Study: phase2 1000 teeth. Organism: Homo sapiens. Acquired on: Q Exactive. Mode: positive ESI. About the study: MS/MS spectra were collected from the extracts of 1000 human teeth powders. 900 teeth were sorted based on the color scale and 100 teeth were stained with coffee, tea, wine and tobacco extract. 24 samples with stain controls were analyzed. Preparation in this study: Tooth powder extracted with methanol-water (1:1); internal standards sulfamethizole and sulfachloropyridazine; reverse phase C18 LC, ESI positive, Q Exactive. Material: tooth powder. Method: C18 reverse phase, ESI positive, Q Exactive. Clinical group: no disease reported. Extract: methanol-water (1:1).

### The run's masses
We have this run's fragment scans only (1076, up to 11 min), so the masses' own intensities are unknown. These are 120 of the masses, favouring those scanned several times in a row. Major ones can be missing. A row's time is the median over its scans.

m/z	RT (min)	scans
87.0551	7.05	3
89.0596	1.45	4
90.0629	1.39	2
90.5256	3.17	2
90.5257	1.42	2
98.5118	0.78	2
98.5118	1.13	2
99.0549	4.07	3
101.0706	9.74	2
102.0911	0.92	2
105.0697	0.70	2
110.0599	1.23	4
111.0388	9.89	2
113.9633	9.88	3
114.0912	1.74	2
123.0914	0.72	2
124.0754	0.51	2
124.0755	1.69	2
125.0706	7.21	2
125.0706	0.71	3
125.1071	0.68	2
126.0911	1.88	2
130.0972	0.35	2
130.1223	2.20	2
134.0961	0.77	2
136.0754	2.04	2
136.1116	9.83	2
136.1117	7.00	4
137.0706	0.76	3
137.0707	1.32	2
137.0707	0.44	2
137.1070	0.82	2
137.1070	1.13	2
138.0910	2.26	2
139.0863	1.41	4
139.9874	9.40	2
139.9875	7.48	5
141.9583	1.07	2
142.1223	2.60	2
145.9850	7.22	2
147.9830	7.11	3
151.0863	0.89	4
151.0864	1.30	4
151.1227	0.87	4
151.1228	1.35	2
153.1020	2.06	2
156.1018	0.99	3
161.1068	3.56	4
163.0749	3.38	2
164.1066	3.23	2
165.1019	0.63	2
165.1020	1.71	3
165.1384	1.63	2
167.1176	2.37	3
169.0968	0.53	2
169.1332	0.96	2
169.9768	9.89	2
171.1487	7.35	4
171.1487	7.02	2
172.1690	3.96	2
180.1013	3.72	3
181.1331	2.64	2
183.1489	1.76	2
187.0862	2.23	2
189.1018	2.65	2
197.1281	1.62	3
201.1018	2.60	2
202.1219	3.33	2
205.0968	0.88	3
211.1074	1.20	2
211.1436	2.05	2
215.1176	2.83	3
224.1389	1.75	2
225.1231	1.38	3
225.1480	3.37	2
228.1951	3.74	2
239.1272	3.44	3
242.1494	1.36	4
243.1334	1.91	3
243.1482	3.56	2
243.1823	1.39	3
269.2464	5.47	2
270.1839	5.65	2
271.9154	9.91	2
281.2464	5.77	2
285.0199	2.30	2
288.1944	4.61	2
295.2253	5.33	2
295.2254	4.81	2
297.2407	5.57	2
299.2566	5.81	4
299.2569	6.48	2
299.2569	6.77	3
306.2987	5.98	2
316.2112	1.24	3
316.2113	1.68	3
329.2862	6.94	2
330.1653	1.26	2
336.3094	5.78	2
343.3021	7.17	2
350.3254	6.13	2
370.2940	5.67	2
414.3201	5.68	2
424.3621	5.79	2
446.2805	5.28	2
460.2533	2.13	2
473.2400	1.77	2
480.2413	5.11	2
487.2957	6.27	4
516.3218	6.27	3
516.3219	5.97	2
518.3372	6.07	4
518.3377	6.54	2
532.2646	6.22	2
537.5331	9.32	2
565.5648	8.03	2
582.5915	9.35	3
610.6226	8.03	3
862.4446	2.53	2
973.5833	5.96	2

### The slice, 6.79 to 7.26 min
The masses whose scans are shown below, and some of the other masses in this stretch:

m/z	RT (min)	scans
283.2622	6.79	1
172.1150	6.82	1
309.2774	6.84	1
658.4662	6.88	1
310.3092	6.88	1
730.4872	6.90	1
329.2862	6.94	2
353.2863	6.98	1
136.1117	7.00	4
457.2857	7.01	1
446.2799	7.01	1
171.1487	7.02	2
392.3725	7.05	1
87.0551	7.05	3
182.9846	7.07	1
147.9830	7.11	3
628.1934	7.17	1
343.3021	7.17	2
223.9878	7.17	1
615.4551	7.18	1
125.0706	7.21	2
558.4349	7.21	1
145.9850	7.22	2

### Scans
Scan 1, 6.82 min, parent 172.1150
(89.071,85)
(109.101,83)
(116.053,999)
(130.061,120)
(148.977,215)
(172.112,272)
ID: C9H18NS+; most likely C9H17NS as [M+H]+. No structure assigned.
Chance of each structure for C9H17NS [M+H]+: CC1=NC(CC(C)C)SC1C 0.09 | CCC(C)CCCCN=C=S (in silico) 0.03 | not listed 0.88
Peaks: 109.101: C8H13+ | 116.053: C5H10NS+

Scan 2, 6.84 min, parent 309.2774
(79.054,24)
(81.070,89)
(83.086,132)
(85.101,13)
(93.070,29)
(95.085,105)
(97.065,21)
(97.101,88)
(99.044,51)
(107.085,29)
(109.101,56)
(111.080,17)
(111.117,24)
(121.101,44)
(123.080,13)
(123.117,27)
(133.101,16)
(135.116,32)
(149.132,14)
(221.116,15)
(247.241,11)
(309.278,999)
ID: Ion formula C20H37O2+; adduct and structure open.
Peaks: 79.054: C6H7+ | 81.070: C6H9+ | 83.086: C6H11+ | 85.101: C6H13+ | 93.070: C7H9+ | 95.085: C7H11+ | 97.065: C6H9O+ | 97.101: C7H13+ | 99.044: C5H7O2+ | 107.085: C8H11+ | 109.101: C8H13+ | 111.080: C7H11O+ | 111.117: C8H15+ | 121.101: C9H13+ | 123.080: C8H11O+ | 123.117: C9H15+ | 133.101: C10H13+ | 135.116: C10H15+ | 149.132: C11H17+ | 247.241: C18H31+ | 309.278: precursor

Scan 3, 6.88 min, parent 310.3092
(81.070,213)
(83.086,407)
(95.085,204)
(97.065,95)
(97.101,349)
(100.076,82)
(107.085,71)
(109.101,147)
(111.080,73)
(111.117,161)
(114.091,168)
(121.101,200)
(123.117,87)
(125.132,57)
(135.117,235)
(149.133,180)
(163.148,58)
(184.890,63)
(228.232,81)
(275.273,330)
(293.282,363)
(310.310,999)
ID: C20H40NO+; most likely C20H39NO as [M+H]+. No structure assigned.
Peaks: 81.070: C6H9+ | 83.086: C6H11+ | 95.085: C7H11+ | 97.065: C6H9O+ | 97.101: C7H13+ | 100.076: C5H10NO+ | 107.085: C8H11+ | 109.101: C8H13+ | 111.080: C7H11O+ | 111.117: C8H15+ | 114.091: C6H12NO+ | 121.101: C9H13+ | 123.117: C9H15+ | 125.132: C9H17+ | 135.117: C10H15+ | 149.133: C11H17+ | 163.148: C12H19+ | 228.232: C14H30NO+ | 275.273: C20H35+ | 310.310: precursor

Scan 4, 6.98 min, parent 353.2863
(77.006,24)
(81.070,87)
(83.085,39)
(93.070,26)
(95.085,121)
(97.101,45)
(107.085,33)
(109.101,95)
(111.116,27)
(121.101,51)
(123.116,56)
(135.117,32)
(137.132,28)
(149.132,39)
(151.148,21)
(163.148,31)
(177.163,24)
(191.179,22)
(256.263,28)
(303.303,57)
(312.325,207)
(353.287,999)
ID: Small ions: 163.148 C12H19+, 151.148 C11H19+, 149.132 C11H17+, 137.132 C10H17+, 135.117 C10H15+, 123.116 C9H15+, 121.101 C9H13+, 111.116 C8H15+, 109.101 C8H13+, 107.085 C8H11+, 97.101 C7H13+, 95.085 C7H11+, 93.070 C7H9+, 83.085 C6H11+, 81.070 C6H9+. Formula: undetermined. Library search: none.

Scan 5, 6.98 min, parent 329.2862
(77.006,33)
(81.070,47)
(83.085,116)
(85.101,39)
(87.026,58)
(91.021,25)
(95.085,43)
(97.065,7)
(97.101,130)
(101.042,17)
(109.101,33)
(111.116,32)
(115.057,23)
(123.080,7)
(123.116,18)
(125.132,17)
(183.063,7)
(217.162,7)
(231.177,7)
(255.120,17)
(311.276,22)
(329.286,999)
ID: C20H41OS+; most likely C20H40OS as [M+H]+. No structure assigned.
Peaks: 77.006: C2H5OS+ | 81.070: C6H9+ | 83.085: C6H11+ | 85.101: C6H13+ | 87.026: C4H7S+ | 91.021: C3H7OS+ | 95.085: C7H11+ | 97.065: C6H9O+ | 97.101: C7H13+ | 101.042: C5H9S+ | 109.101: C8H13+ | 111.116: C8H15+ | 115.057: C6H11S+ | 123.116: C9H15+ | 125.132: C9H17+ | 217.162: C12H25OS+ | 231.177: C13H27OS+ | 311.276: C20H39S+ | 329.286: precursor

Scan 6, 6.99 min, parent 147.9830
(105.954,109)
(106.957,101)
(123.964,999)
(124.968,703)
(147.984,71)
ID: Reads as inorganic or metal-containing ion.

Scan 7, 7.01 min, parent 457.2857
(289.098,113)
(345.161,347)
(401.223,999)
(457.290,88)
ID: C28H42O3P+; most likely C28H41O3P as [M+H]+. No structure assigned.
Chance of each structure for C28H41O3P [M+H]+: CC(C)(C)c1cc(C(C)(C)C)c2op(O)oc3c(C(C)(C)C)cc(C(C)(C)C)cc3c2c1 0.27 | not listed 0.73
Peaks: 289.098: C16H18O3P+ | 345.161: C20H26O3P+ | 401.223: C24H34O3P+ | 457.290: precursor

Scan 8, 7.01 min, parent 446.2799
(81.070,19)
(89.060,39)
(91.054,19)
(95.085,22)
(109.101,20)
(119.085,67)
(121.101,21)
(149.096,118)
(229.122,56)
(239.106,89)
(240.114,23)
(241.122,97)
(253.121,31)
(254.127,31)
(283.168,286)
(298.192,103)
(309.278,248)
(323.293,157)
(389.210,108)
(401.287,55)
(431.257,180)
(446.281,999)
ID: [M]+ of C27H41ClNO2; best candidate, uncertain: Strepthonium A, CC(C)(C)CC(C)(C)c1ccc(OCCOCC[N+](C)(C)Cc2ccccc2)c(Cl)c1. A better scan would help confirm this.
Chance of each structure for C27H41ClNO2 [M]+: Strepthonium A, CC(C)(C)CC(C)(C)c1ccc(OCCOCC[N+](C)(C)Cc2ccccc2)c(Cl)c1 0.50 | not listed 0.50
Peaks: 81.070: C6H9+ | 91.054: C7H7+ | 95.085: C7H11+ | 109.101: C8H13+ | 119.085: C9H11+ | 121.101: C9H13+ | 149.096: C10H13O+ | 229.122: C15H17O2+ | 239.106: C16H15O2+ | 240.114: C13H19ClNO+ | 241.122: C16H17O2+ | 253.121: C14H20ClNO+• | 283.168: C19H23O2+ | 298.192: C17H29ClNO+ | 309.278: C20H37O2+ | 323.293: C21H39O2+ | 389.210: C23H32ClNO2+• | 431.257: C26H38ClNO2+• | 446.281: precursor

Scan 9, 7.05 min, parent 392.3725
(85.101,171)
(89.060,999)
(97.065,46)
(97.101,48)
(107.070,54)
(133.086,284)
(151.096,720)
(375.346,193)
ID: [M+NH4]+ of C22H46O4; probably 2-[2-(2-hexadecoxyethoxy)ethoxy]ethanol, CCCCCCCCCCCCCCCCOCCOCCOCCO or a near isomer. Class: Organooxygen compounds.
Peaks: 85.101: C6H13+ | 97.065: C6H9O+ | 97.101: C7H13+ | 107.070: C4H11O3+ | 151.096: C6H15O4+ | 375.346: C22H47O4+

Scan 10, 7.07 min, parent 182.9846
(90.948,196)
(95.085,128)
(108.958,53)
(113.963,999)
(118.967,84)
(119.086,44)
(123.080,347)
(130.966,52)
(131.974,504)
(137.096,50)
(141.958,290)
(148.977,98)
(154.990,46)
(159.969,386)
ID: Reads as inorganic or metal-containing ion.

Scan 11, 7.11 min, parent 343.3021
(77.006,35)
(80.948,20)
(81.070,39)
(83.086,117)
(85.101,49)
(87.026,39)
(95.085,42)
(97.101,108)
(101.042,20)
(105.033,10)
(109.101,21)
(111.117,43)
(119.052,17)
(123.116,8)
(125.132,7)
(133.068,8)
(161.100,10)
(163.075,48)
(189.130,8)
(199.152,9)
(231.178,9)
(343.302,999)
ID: Small ions: 125.132 C9H17+, 123.116 C9H15+, 111.117 C8H15+, 109.101 C8H13+, 97.101 C7H13+, 95.085 C7H11+, 85.101 C6H13+, 83.086 C6H11+, 81.070 C6H9+. Formula candidates: C21H43OS+, score 0.41. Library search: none.

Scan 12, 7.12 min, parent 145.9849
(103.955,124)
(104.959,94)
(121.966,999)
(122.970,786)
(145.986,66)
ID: Reads as inorganic or metal-containing ion.

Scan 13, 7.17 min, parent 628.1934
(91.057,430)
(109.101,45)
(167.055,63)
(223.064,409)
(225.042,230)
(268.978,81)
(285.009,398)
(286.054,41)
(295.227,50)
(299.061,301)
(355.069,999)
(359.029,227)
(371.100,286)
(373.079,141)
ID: Reads as siloxane background ion.

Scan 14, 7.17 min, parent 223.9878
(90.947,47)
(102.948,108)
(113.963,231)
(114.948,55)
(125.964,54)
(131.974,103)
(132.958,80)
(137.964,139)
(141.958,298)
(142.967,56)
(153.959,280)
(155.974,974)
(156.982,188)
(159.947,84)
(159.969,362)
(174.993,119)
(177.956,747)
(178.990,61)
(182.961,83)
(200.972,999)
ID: Reads as inorganic or metal-containing ion.

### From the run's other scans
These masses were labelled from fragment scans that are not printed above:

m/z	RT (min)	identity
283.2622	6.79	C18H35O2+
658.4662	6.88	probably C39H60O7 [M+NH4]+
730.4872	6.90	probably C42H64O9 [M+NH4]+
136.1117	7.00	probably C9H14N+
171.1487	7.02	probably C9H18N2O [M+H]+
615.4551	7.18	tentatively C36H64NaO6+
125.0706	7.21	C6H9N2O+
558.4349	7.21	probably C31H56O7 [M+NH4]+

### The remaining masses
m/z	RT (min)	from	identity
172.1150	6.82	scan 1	probably C9H17NS [M+H]+
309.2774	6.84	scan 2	C20H37O2+
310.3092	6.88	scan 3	probably C20H39NO [M+H]+
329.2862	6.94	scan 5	probably C20H40OS [M+H]+
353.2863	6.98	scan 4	unlabelled
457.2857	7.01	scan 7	probably C28H41O3P [M+H]+
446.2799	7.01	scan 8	tentatively Strepthonium A, C27H41ClNO2 [M]+
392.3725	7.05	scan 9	likely 2-[2-(2-hexadecoxyethoxy)ethoxy]ethanol or an isomer, C22H46O4 [M+NH4]+, usually a lab contaminant
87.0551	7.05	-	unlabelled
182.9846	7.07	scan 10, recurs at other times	probably an inorganic or metal-containing ion (perhaps background, or a peak's tail)
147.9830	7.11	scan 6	probably an inorganic or metal-containing ion
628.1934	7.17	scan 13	probably a siloxane background ion
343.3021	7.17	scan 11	unlabelled
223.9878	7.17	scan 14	probably an inorganic or metal-containing ion
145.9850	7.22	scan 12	probably an inorganic or metal-containing ion